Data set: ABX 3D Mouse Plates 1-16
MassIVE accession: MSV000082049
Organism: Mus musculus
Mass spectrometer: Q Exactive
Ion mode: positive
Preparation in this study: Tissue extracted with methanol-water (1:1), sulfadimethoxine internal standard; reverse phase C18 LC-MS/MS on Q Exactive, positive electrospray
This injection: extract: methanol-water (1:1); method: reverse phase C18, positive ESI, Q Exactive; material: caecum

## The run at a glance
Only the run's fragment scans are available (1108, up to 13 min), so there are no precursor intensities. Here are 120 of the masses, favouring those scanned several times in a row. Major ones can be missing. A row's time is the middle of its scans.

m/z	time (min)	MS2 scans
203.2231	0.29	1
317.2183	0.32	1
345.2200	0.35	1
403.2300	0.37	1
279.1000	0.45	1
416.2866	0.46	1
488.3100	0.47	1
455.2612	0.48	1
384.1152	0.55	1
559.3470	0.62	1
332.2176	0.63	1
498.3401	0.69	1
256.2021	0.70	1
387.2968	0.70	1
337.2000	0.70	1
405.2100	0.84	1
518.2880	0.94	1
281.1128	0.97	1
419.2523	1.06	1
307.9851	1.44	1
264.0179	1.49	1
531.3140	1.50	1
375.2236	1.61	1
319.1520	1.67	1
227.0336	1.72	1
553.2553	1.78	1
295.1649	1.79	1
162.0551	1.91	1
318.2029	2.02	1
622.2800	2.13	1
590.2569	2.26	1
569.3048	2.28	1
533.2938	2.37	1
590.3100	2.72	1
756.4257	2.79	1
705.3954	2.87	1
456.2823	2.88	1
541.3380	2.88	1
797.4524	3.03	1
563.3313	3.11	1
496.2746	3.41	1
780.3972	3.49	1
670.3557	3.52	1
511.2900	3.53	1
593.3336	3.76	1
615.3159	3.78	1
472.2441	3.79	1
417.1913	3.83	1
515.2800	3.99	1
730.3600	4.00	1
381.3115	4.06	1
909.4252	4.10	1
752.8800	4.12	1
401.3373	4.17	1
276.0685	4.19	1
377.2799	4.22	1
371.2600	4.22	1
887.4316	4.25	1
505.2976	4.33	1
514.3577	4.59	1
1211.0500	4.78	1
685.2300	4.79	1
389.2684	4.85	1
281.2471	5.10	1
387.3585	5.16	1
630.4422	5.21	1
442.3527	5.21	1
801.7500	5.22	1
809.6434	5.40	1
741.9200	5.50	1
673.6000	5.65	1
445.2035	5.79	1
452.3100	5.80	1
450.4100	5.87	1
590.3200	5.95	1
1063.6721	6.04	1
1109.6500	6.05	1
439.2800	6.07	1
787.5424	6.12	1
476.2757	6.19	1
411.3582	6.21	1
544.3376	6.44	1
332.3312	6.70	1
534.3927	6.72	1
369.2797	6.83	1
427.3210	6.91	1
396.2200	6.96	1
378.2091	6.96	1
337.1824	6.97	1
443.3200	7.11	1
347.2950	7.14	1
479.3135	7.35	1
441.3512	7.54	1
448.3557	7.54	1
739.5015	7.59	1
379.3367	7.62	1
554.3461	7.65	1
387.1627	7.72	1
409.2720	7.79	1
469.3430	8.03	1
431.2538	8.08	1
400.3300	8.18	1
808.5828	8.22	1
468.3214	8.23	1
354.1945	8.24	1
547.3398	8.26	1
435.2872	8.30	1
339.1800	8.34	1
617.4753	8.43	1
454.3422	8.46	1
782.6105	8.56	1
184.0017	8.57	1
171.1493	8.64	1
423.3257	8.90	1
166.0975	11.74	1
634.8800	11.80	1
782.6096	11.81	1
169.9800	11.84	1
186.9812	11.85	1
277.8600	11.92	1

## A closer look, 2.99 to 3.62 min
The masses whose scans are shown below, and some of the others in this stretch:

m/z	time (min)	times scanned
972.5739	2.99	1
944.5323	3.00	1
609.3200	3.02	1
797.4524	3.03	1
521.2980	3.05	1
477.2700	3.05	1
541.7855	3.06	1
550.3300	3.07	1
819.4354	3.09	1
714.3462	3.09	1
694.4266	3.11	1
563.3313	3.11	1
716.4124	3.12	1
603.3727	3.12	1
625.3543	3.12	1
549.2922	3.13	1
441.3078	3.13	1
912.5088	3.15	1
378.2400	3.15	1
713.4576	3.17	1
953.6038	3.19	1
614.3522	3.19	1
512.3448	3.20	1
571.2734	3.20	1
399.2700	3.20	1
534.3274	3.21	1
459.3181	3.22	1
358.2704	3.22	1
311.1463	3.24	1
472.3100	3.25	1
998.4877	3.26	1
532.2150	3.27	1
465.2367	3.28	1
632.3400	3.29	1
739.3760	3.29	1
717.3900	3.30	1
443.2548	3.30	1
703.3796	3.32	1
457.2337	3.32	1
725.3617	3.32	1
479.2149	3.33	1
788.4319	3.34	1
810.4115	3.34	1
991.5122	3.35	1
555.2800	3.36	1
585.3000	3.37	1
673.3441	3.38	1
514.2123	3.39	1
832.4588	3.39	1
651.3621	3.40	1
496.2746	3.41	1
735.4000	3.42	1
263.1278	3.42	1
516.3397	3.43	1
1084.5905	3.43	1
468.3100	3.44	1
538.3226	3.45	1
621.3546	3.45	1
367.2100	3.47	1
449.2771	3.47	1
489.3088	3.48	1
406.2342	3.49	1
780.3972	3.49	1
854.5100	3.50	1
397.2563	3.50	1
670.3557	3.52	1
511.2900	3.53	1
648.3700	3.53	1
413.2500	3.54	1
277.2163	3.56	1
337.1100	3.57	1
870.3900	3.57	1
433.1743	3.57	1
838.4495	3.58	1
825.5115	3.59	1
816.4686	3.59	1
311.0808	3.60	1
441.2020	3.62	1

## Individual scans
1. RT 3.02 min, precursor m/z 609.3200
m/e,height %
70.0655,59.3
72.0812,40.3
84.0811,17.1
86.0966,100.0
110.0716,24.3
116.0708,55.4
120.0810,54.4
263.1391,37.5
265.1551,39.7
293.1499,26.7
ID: Small ions: 120.0810 C8H10N+, 116.0708 C5H10NO2+, 110.0716 C5H8N3+, 86.0966 C5H12N+, 84.0811 C5H10N+, 72.0812 C4H10N+, 70.0655 C4H8N+.

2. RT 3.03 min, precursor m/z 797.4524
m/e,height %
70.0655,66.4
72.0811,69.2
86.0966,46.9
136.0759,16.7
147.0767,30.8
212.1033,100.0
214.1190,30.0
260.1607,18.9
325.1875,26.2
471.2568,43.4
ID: C35H61N10O11+; most likely C35H60N10O11 as [M+H]+. No structure assigned. Likely class: Polypeptides.
Fragment ions:
m/z 260.1607 C11H22N3O4+
m/z 214.1190 C9H16N3O3+
m/z 212.1033 C9H14N3O3+
m/z 147.0767 C5H11N2O3+
m/z 136.0759 C8H10NO+
m/z 86.0966 C5H12N+
m/z 72.0811 C4H10N+
m/z 70.0655 C4H8N+

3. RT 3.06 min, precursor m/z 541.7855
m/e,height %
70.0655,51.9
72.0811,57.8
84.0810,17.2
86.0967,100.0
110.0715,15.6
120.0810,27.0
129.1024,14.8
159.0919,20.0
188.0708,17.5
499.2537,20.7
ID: Small ions: 159.0919 C10H11N2+, 129.1024 C6H13N2O+, 120.0810 C8H10N+, 110.0715 C5H8N3+, 86.0967 C5H12N+, 84.0810 C5H10N+, 72.0811 C4H10N+, 70.0655 C4H8N+.

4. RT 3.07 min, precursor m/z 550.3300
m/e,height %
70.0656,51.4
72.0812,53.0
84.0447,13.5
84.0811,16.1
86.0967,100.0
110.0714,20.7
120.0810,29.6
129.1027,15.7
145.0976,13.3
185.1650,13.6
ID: Small ions: 145.0976 C6H13N2O2+, 129.1027 C6H13N2O+, 120.0810 C8H10N+, 110.0714 C5H8N3+, 86.0967 C5H12N+, 84.0811 C5H10N+, 84.0447 C4H6NO+, 72.0812 C4H10N+, 70.0656 C4H8N+.

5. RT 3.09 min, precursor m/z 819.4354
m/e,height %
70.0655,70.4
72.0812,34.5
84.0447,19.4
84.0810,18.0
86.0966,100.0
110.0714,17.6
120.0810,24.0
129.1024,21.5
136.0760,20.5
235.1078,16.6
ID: Appears at about the same time as scan 2, and the two masses fit one molecule, C35H60N10O11, as [M+H]+ there and [M+Na]+ here. That would make the ion C35H60N10NaO11+.
Fragment ions:
m/z 235.1078 C12H15N2O3+
m/z 136.0760 C8H10NO+
m/z 129.1024 C6H13N2O+
m/z 120.0810 C8H10N+
m/z 110.0714 C5H8N3+
m/z 86.0966 C5H12N+
m/z 84.0810 C5H10N+
m/z 84.0447 C4H6NO+
m/z 72.0812 C4H10N+
m/z 70.0655 C4H8N+

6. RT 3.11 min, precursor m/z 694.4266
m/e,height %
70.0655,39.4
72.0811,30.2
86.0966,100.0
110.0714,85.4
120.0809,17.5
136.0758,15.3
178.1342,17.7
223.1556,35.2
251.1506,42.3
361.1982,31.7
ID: C32H56N9O8+; most likely C32H55N9O8 as [M+H]+. No structure assigned.
Fragment ions:
m/z 251.1506 C12H19N4O2+
m/z 223.1556 C11H19N4O+
m/z 178.1342 C10H16N3+
m/z 136.0758 C8H10NO+
m/z 120.0809 C8H10N+
m/z 110.0714 C5H8N3+
m/z 86.0966 C5H12N+
m/z 72.0811 C4H10N+
m/z 70.0655 C4H8N+

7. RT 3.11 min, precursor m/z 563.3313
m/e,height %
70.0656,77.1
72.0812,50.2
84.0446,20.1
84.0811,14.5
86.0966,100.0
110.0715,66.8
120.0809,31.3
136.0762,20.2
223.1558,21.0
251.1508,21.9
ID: Ion formula probably C26H43N8O6+. This ion alone may not settle the call.
Fragment ions:
m/z 251.1508 C12H19N4O2+
m/z 223.1558 C11H19N4O+
m/z 136.0762 C8H10NO+
m/z 120.0809 C8H10N+
m/z 110.0715 C5H8N3+
m/z 86.0966 C5H12N+
m/z 84.0811 C5H10N+
m/z 84.0446 C4H6NO+
m/z 72.0812 C4H10N+
m/z 70.0656 C4H8N+

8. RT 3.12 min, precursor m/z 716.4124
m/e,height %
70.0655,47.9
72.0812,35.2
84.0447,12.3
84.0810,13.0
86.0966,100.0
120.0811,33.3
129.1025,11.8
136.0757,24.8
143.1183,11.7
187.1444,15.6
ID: Formula candidates: C38H58N3O10+ 0.16. Small ions: 143.1183 C7H15N2O+, 136.0757 C8H10NO+, 129.1025 C6H13N2O+, 120.0811 C8H10N+, 86.0966 C5H12N+, 84.0810 C5H10N+, 84.0447 C4H6NO+, 72.0812 C4H10N+, 70.0655 C4H8N+.

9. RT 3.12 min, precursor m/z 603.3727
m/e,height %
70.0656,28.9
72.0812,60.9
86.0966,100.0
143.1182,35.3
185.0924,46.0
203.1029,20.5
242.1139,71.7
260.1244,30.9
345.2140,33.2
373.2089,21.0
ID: Ion formula probably C27H51N6O9+.
Fragment ions:
m/z 373.2089 C16H29N4O6+
m/z 345.2140 C15H29N4O5+
m/z 260.1244 C10H18N3O5+
m/z 242.1139 C10H16N3O4+
m/z 203.1029 C8H15N2O4+
m/z 185.0924 C8H13N2O3+
m/z 143.1182 C7H15N2O+
m/z 86.0966 C5H12N+
m/z 72.0812 C4H10N+
m/z 70.0656 C4H8N+

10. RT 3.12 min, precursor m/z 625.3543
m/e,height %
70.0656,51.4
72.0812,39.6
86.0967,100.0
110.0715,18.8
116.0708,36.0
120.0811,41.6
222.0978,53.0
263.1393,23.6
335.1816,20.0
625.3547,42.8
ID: Small ions: 120.0811 C8H10N+, 116.0708 C5H10NO2+, 110.0715 C5H8N3+, 86.0967 C5H12N+, 72.0812 C4H10N+, 70.0656 C4H8N+.

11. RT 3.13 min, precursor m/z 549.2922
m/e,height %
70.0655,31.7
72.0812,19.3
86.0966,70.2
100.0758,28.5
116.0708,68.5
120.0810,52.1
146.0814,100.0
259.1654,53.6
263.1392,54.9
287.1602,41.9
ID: C27H41N4O8+; most likely C27H40N4O8 as [M+H]+. No structure assigned.
Fragment ions:
m/z 287.1602 C13H23N2O5+
m/z 263.1392 C14H19N2O3+
m/z 259.1654 C12H23N2O4+
m/z 146.0814 C6H12NO3+
m/z 120.0810 C8H10N+
m/z 116.0708 C5H10NO2+
m/z 100.0758 C5H10NO+
m/z 86.0966 C5H12N+
m/z 72.0812 C4H10N+
m/z 70.0655 C4H8N+

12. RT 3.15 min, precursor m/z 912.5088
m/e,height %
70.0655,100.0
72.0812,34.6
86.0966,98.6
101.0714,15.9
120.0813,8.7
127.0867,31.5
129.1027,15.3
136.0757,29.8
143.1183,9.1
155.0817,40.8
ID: Small ions: 155.0817 C7H11N2O2+, 143.1183 C7H15N2O+, 136.0757 C8H10NO+, 129.1027 C6H13N2O+, 127.0867 C6H11N2O+, 120.0813 C8H10N+, 101.0714 C4H9N2O+, 86.0966 C5H12N+, 72.0812 C4H10N+, 70.0655 C4H8N+.

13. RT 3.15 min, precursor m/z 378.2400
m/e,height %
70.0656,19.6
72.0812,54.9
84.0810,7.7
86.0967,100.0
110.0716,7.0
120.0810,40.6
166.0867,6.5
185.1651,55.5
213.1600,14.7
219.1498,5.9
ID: C20H32N3O4+; most likely C20H31N3O4 as [M+H]+. No structure assigned. Likely class: Polypeptides.
Possible structures for C20H31N3O4 [M+H]+ (probability):
Val-Leu-Phe, CC(C)CC(NC(=O)C(N)C(C)C)C(=O)NC(Cc1ccccc1)C(=O)O 19%
Val-Ile-Phe, CCC(C)C(NC(=O)C(N)C(C)C)C(=O)NC(Cc1ccccc1)C(=O)O 8%
not listed 73%
Fragment ions:
m/z 219.1498 C13H19N2O+ (C7H13NO3 lost)
m/z 213.1600 C11H21N2O2+ (C9H11NO2 lost)
m/z 185.1651 C10H21N2O+ (C10H11NO3 lost)
m/z 166.0867 C9H12NO2+
m/z 120.0810 C8H10N+
m/z 110.0716 C5H8N3+
m/z 86.0967 C5H12N+
m/z 84.0810 C5H10N+
m/z 72.0812 C4H10N+
m/z 70.0656 C4H8N+

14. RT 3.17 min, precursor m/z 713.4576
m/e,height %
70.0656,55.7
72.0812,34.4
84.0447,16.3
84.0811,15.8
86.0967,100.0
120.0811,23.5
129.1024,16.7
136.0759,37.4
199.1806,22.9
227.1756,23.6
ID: Ion formula probably C33H61N8O9+.
Fragment ions:
m/z 227.1756 C12H23N2O2+
m/z 199.1806 C11H23N2O+
m/z 136.0759 C8H10NO+
m/z 129.1024 C6H13N2O+
m/z 120.0811 C8H10N+
m/z 86.0967 C5H12N+
m/z 84.0811 C5H10N+
m/z 84.0447 C4H6NO+
m/z 72.0812 C4H10N+
m/z 70.0656 C4H8N+

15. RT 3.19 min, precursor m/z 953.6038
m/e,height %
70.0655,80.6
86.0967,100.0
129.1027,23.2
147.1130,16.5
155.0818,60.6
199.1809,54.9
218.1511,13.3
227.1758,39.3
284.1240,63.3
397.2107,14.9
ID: C45H81N10O12+; most likely C45H80N10O12 as [M+H]+. No structure assigned.
Fragment ions:
m/z 397.2107 C19H25N8O2+
m/z 284.1240 C12H18N3O5+
m/z 227.1758 C12H23N2O2+
m/z 218.1511 C9H20N3O3+
m/z 199.1809 C11H23N2O+
m/z 155.0818 C7H11N2O2+
m/z 147.1130 C6H15N2O2+
m/z 129.1027 C6H13N2O+
m/z 86.0967 C5H12N+
m/z 70.0655 C4H8N+

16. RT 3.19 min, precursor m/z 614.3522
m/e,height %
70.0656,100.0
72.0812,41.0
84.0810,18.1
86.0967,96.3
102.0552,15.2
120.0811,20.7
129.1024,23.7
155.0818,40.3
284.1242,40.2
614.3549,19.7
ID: Ion formula probably C27H48N7O9+.
Fragment ions:
m/z 614.3549 precursor
m/z 284.1242 C12H18N3O5+
m/z 155.0818 C7H11N2O2+
m/z 129.1024 C6H13N2O+
m/z 120.0811 C8H10N+
m/z 102.0552 C4H8NO2+
m/z 86.0967 C5H12N+
m/z 84.0810 C5H10N+
m/z 72.0812 C4H10N+
m/z 70.0656 C4H8N+

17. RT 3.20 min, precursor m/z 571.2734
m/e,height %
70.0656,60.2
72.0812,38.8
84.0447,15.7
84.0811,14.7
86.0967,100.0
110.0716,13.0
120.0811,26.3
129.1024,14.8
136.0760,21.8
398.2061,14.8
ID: Comes out with scan 11, and together they fit one molecule, C27H40N4O8, as [M+H]+ there and [M+Na]+ here. So this ion is probably C27H40N4NaO8+.
Fragment ions:
m/z 398.2061 C20H29N3NaO4+ (C7H11NO4 lost)
m/z 136.0760 C8H10NO+
m/z 129.1024 C6H13N2O+
m/z 120.0811 C8H10N+
m/z 110.0716 C5H8N3+
m/z 86.0967 C5H12N+
m/z 84.0811 C5H10N+
m/z 84.0447 C4H6NO+
m/z 72.0812 C4H10N+
m/z 70.0656 C4H8N+

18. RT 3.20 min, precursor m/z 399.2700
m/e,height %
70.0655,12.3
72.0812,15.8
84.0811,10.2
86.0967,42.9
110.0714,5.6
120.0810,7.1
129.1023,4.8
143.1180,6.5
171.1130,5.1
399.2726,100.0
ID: Small ions: 171.1130 C8H15N2O2+, 143.1180 C7H15N2O+, 129.1023 C6H13N2O+, 120.0810 C8H10N+, 110.0714 C5H8N3+, 86.0967 C5H12N+, 84.0811 C5H10N+, 72.0812 C4H10N+, 70.0655 C4H8N+.

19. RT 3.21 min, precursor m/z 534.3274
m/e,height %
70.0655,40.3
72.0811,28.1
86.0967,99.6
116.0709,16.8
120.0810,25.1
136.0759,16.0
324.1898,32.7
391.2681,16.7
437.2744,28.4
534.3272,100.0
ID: C25H45N5NaO6+; most likely C25H45N5O6 as [M+Na]+. No structure assigned. This ion alone may not settle the call.
Fragment ions:
m/z 534.3272 precursor
m/z 437.2744 C20H38N4NaO5+ (C5H7NO lost)
m/z 391.2681 C19H36N4NaO3+ (C6H9NO3 lost)
m/z 324.1898 C14H27N3NaO4+
m/z 136.0759 C8H10NO+
m/z 120.0810 C8H10N+
m/z 116.0709 C5H10NO2+
m/z 86.0967 C5H12N+
m/z 72.0811 C4H10N+
m/z 70.0655 C4H8N+

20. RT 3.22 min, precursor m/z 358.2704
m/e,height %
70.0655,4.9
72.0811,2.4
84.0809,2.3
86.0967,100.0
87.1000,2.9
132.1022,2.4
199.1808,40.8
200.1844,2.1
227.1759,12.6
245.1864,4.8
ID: C18H36N3O4+; most likely C18H35N3O4 as [M+H]+. No structure assigned.
Possible structures for C18H35N3O4 [M+H]+ (probability):
Leu-leu-leu, CC(C)CC(N)C(=O)NC(CC(C)C)C(=O)NC(CC(C)C)C(=O)O 15%
Ile-Ile-Ile, CCC(C)C(N)C(=O)NC(C(=O)NC(C(=O)O)C(C)CC)C(C)CC 4%
not listed 81%
Fragment ions:
m/z 245.1864 C12H25N2O3+ (C6H11NO lost)
m/z 227.1759 C12H23N2O2+ (C6H13NO2 lost)
m/z 199.1808 C11H23N2O+ (C7H13NO3 lost)
m/z 86.0967 C5H12N+
m/z 70.0655 C4H8N+

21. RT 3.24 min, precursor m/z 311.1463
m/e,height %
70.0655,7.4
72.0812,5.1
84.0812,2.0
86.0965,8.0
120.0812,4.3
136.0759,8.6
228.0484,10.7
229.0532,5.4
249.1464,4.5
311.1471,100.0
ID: Ion formula probably C12H19N6O4+. This spectrum alone may not be enough to confirm it.
Fragment ions:
m/z 311.1471 precursor
m/z 249.1464 C11H17N6O+ (CH2O3 lost)
m/z 136.0759 C8H10NO+ (C4H9N5O3 lost)
m/z 120.0812 C8H10N+ (C4H9N5O4 lost)
m/z 86.0965 C5H12N+
m/z 84.0812 C5H10N+
m/z 72.0812 C4H10N+
m/z 70.0655 C4H8N+

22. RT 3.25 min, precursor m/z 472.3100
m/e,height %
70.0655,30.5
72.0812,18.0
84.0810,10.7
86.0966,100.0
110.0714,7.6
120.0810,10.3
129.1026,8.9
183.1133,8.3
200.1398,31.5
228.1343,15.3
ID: Small ions: 129.1026 C6H13N2O+, 120.0810 C8H10N+, 110.0714 C5H8N3+, 86.0966 C5H12N+, 84.0810 C5H10N+, 72.0812 C4H10N+, 70.0655 C4H8N+.

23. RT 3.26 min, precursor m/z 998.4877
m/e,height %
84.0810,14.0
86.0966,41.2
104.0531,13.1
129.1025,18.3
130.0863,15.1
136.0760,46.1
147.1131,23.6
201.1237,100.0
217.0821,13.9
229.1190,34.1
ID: Ion formula probably C44H72N9O15S+. Likely class: Polypeptides.
Fragment ions:
m/z 201.1237 C9H17N2O3+
m/z 147.1131 C6H15N2O2+
m/z 136.0760 C8H10NO+
m/z 130.0863 C6H12NO2+
m/z 129.1025 C6H13N2O+
m/z 104.0531 C4H10NS+
m/z 86.0966 C5H12N+
m/z 84.0810 C5H10N+

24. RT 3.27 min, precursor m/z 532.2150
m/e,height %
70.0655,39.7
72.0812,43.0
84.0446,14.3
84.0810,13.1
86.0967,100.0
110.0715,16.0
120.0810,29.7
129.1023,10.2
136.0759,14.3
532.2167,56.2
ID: Formula candidates: C22H34N3O12+ 0.16. Small ions: 136.0759 C8H10NO+, 129.1023 C6H13N2O+, 120.0810 C8H10N+, 110.0715 C5H8N3+, 86.0967 C5H12N+, 84.0810 C5H10N+, 84.0446 C4H6NO+, 72.0812 C4H10N+, 70.0655 C4H8N+.

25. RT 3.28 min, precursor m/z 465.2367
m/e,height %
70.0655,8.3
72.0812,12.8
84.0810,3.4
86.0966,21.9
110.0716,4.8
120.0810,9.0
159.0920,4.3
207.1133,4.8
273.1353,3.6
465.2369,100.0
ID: Ion formula probably C25H34N2NaO5+. This ion alone may not settle the call.
Fragment ions:
m/z 465.2369 precursor
m/z 273.1353 C16H19NO3+•
m/z 207.1133 C11H15N2O2+
m/z 159.0920 C10H11N2+
m/z 120.0810 C8H10N+
m/z 86.0966 C5H12N+
m/z 84.0810 C5H10N+
m/z 72.0812 C4H10N+
m/z 70.0655 C4H8N+

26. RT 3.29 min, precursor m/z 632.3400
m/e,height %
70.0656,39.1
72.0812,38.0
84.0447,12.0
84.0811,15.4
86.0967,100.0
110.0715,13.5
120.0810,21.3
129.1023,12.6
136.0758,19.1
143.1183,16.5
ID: Ion formula probably C30H46N7O8+.
Fragment ions:
m/z 143.1183 C7H15N2O+
m/z 136.0758 C8H10NO+
m/z 129.1023 C6H13N2O+
m/z 120.0810 C8H10N+
m/z 110.0715 C5H8N3+
m/z 86.0967 C5H12N+
m/z 84.0811 C5H10N+
m/z 84.0447 C4H6NO+
m/z 72.0812 C4H10N+
m/z 70.0656 C4H8N+

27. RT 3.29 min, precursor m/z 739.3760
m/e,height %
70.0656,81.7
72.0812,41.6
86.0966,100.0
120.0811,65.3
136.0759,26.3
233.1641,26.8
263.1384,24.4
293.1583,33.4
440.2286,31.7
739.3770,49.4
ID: Ion formula probably C34H52N8NaO9+. This ion alone may not settle the call.
Fragment ions:
m/z 739.3770 precursor
m/z 233.1641 C12H19N5+•
m/z 136.0759 C8H10NO+
m/z 120.0811 C8H10N+
m/z 86.0966 C5H12N+
m/z 72.0812 C4H10N+
m/z 70.0656 C4H8N+

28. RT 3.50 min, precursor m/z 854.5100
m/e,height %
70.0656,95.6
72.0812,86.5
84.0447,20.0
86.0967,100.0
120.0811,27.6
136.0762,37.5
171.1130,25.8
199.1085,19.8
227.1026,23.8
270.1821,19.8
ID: Small ions: 171.1130 C8H15N2O2+, 136.0762 C8H10NO+, 120.0811 C8H10N+, 86.0967 C5H12N+, 84.0447 C4H6NO+, 72.0812 C4H10N+, 70.0656 C4H8N+.

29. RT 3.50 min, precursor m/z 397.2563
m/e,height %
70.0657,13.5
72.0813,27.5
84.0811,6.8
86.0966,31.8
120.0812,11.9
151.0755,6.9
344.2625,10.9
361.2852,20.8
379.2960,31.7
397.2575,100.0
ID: Small ions: 120.0812 C8H10N+, 86.0966 C5H12N+, 84.0811 C5H10N+, 72.0813 C4H10N+, 70.0657 C4H8N+.

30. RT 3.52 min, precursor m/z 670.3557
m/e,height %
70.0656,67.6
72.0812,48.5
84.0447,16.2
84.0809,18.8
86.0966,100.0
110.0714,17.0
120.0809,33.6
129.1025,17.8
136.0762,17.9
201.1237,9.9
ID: Small ions: 136.0762 C8H10NO+, 129.1025 C6H13N2O+, 120.0809 C8H10N+, 110.0714 C5H8N3+, 86.0966 C5H12N+, 84.0809 C5H10N+, 84.0447 C4H6NO+, 72.0812 C4H10N+, 70.0656 C4H8N+.

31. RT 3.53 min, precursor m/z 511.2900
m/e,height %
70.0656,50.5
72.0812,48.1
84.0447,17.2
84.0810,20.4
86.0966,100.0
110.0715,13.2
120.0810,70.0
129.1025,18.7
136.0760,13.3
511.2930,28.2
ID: Ion formula probably C26H40N4NaO5+.
Fragment ions:
m/z 511.2930 precursor
m/z 136.0760 C8H10NO+
m/z 129.1025 C6H13N2O+
m/z 120.0810 C8H10N+
m/z 110.0715 C5H8N3+
m/z 86.0966 C5H12N+
m/z 84.0810 C5H10N+
m/z 84.0447 C4H6NO+
m/z 72.0812 C4H10N+
m/z 70.0656 C4H8N+

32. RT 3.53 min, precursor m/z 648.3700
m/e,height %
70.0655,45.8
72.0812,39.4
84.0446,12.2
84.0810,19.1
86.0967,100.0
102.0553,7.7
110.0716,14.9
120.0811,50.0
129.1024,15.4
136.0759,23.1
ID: Formula candidates: C30H54N3O12+ 0.09. Small ions: 136.0759 C8H10NO+, 129.1024 C6H13N2O+, 120.0811 C8H10N+, 110.0716 C5H8N3+, 102.0553 C4H8NO2+, 86.0967 C5H12N+, 84.0810 C5H10N+, 84.0446 C4H6NO+, 72.0812 C4H10N+, 70.0655 C4H8N+.

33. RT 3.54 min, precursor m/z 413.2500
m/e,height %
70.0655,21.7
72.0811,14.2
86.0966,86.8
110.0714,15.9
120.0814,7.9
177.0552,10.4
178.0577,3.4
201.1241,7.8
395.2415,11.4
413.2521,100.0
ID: Formula candidates: C18H33N6O5+ 0.19. Small ions: 120.0814 C8H10N+, 110.0714 C5H8N3+, 86.0966 C5H12N+, 72.0811 C4H10N+, 70.0655 C4H8N+.

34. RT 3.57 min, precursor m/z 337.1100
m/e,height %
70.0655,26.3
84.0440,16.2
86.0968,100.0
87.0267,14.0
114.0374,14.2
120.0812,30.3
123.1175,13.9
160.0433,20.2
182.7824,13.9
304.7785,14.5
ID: Small ions: 123.1175 C9H15+, 120.0812 C8H10N+, 86.0968 C5H12N+, 84.0440 C4H6NO+, 70.0655 C4H8N+.

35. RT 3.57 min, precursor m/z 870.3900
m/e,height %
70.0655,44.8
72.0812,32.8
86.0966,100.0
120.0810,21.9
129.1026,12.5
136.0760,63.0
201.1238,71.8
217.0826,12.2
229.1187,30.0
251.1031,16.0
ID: Ion formula probably C38H60N7O14S+.
Fragment ions:
m/z 251.1031 C12H15N2O4+
m/z 229.1187 C10H17N2O4+
m/z 201.1238 C9H17N2O3+
m/z 136.0760 C8H10NO+
m/z 129.1026 C6H13N2O+
m/z 120.0810 C8H10N+
m/z 86.0966 C5H12N+
m/z 72.0812 C4H10N+
m/z 70.0655 C4H8N+

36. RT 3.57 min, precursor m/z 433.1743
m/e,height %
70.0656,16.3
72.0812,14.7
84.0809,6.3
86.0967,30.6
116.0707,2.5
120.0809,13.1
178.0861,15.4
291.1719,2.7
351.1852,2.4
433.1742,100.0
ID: Ion formula probably C23H26N2NaO5+. A better scan would help confirm this.
Fragment ions:
m/z 433.1742 precursor
m/z 178.0861 C10H12NO2+
m/z 120.0809 C8H10N+
m/z 116.0707 C5H10NO2+
m/z 86.0967 C5H12N+
m/z 84.0809 C5H10N+
m/z 72.0812 C4H10N+
m/z 70.0656 C4H8N+

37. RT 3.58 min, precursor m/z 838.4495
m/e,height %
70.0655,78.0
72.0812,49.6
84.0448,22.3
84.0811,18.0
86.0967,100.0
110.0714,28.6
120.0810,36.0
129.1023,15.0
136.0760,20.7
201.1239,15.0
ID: Small ions: 136.0760 C8H10NO+, 129.1023 C6H13N2O+, 120.0810 C8H10N+, 110.0714 C5H8N3+, 86.0967 C5H12N+, 84.0811 C5H10N+, 84.0448 C4H6NO+, 72.0812 C4H10N+, 70.0655 C4H8N+.

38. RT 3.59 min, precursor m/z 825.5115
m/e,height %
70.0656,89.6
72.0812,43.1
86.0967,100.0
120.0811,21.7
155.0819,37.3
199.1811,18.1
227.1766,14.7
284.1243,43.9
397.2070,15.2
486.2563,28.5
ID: Ion formula probably C39H69N8O11+. A better scan would help confirm this.
Fragment ions:
m/z 486.2563 C21H36N5O8+
m/z 397.2070 C17H33O10+
m/z 284.1243 C12H18N3O5+
m/z 227.1766 C12H23N2O2+
m/z 199.1811 C11H23N2O+
m/z 155.0819 C7H11N2O2+
m/z 120.0811 C8H10N+
m/z 86.0967 C5H12N+
m/z 72.0812 C4H10N+
m/z 70.0656 C4H8N+

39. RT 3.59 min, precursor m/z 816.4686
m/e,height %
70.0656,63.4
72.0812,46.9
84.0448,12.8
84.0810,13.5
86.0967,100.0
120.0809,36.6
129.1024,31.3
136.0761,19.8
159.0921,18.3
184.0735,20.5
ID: Small ions: 159.0921 C10H11N2+, 136.0761 C8H10NO+, 129.1024 C6H13N2O+, 120.0809 C8H10N+, 86.0967 C5H12N+, 84.0810 C5H10N+, 84.0448 C4H6NO+, 72.0812 C4H10N+, 70.0656 C4H8N+.

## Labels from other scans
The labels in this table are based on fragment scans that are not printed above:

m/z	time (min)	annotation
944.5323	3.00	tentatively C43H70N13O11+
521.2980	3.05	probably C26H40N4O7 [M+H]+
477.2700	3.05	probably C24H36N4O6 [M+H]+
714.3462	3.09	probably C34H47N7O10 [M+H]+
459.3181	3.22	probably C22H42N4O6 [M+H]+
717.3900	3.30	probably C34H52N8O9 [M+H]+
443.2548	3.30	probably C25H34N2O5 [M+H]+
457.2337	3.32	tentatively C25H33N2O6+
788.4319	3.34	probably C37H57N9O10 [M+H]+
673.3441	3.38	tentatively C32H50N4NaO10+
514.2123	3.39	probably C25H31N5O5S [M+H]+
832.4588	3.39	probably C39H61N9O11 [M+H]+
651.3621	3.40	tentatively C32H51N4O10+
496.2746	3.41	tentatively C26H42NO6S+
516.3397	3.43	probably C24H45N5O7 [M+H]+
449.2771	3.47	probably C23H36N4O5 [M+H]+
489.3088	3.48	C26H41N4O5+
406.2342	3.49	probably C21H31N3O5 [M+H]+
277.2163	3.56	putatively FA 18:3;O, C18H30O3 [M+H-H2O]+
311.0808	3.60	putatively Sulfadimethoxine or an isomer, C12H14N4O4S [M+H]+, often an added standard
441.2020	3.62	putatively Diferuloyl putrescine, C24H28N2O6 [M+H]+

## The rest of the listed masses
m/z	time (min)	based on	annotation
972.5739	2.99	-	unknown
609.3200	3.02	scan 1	unknown
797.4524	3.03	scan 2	probably C35H60N10O11 [M+H]+
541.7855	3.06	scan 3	unknown
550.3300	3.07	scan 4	unknown
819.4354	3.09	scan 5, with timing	probably [M+Na]+ of the molecule that gives 797.4524 (C35H60N10O11)
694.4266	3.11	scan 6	probably C32H55N9O8 [M+H]+
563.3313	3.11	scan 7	tentatively C26H43N8O6+
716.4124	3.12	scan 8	unknown
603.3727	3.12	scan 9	tentatively C27H51N6O9+
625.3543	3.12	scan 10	unknown
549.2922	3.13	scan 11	probably C27H40N4O8 [M+H]+
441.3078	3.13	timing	probably [M+H-H2O]+ of the molecule that gives 459.3181 (C22H42N4O6)
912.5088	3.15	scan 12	unknown
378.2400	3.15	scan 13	probably C20H31N3O4 [M+H]+
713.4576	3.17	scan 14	tentatively C33H61N8O9+
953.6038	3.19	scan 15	probably C45H80N10O12 [M+H]+
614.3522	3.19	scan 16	tentatively C27H48N7O9+
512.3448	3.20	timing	probably [M+H]+ of the molecule that gives 534.3274 (C25H45N5O6)
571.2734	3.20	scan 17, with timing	probably [M+Na]+ of the molecule that gives 549.2922 (C27H40N4O8)
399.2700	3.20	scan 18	unknown
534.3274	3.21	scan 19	probably C25H45N5O6 [M+Na]+
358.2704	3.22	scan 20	probably C18H35N3O4 [M+H]+
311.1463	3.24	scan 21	tentatively C12H19N6O4+
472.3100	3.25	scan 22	unknown
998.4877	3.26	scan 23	tentatively C44H72N9O15S+
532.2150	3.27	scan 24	unknown
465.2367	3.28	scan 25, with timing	probably [M+Na]+ of the molecule that gives 443.2548 (C25H34N2O5)
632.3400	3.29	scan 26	tentatively C30H46N7O8+
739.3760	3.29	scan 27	tentatively C34H52N8NaO9+
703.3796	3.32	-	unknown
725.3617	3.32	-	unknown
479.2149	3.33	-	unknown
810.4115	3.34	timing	probably [M+Na]+ of the molecule that gives 788.4319 (C37H57N9O10)
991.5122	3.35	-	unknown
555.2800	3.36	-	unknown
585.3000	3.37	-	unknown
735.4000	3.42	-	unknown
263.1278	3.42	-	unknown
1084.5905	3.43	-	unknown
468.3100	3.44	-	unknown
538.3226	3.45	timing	probably [M+Na]+ of the molecule that gives 516.3397 (C24H45N5O7)
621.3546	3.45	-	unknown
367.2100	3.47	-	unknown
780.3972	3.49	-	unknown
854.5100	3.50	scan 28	unknown
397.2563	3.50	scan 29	unknown
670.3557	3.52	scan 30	unknown
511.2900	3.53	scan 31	tentatively C26H40N4NaO5+
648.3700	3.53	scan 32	unknown
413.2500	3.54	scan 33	unknown
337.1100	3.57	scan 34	unknown
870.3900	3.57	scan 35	tentatively C38H60N7O14S+
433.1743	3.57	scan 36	tentatively C23H26N2NaO5+
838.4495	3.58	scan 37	unknown
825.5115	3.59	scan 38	tentatively C39H69N8O11+
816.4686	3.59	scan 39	unknown

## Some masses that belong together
- At 3.03 min, 2 masses probably come from one molecule, C35H60N10O11: 797.4524 [M+H]+ and 819.4354 [M+Na]+.
- At 3.13 min, 2 masses probably come from one molecule, C27H40N4O8: 549.2922 [M+H]+ and 571.2734 [M+Na]+.
- At 3.21 min, 2 masses probably come from one molecule, C25H45N5O6: 534.3274 [M+Na]+ and 512.3448 [M+H]+.
- At 3.22 min, 2 masses probably come from one molecule, C22H42N4O6: 459.3181 [M+H]+ and 441.3078 [M+H-H2O]+.
- At 3.30 min, 2 masses probably come from one molecule, C25H34N2O5: 443.2548 [M+H]+ and 465.2367 [M+Na]+.
- At 3.34 min, 2 masses probably come from one molecule, C37H57N9O10: 788.4319 [M+H]+ and 810.4115 [M+Na]+.
- At 3.43 min, 2 masses probably come from one molecule, C24H45N5O7: 516.3397 [M+H]+ and 538.3226 [M+Na]+.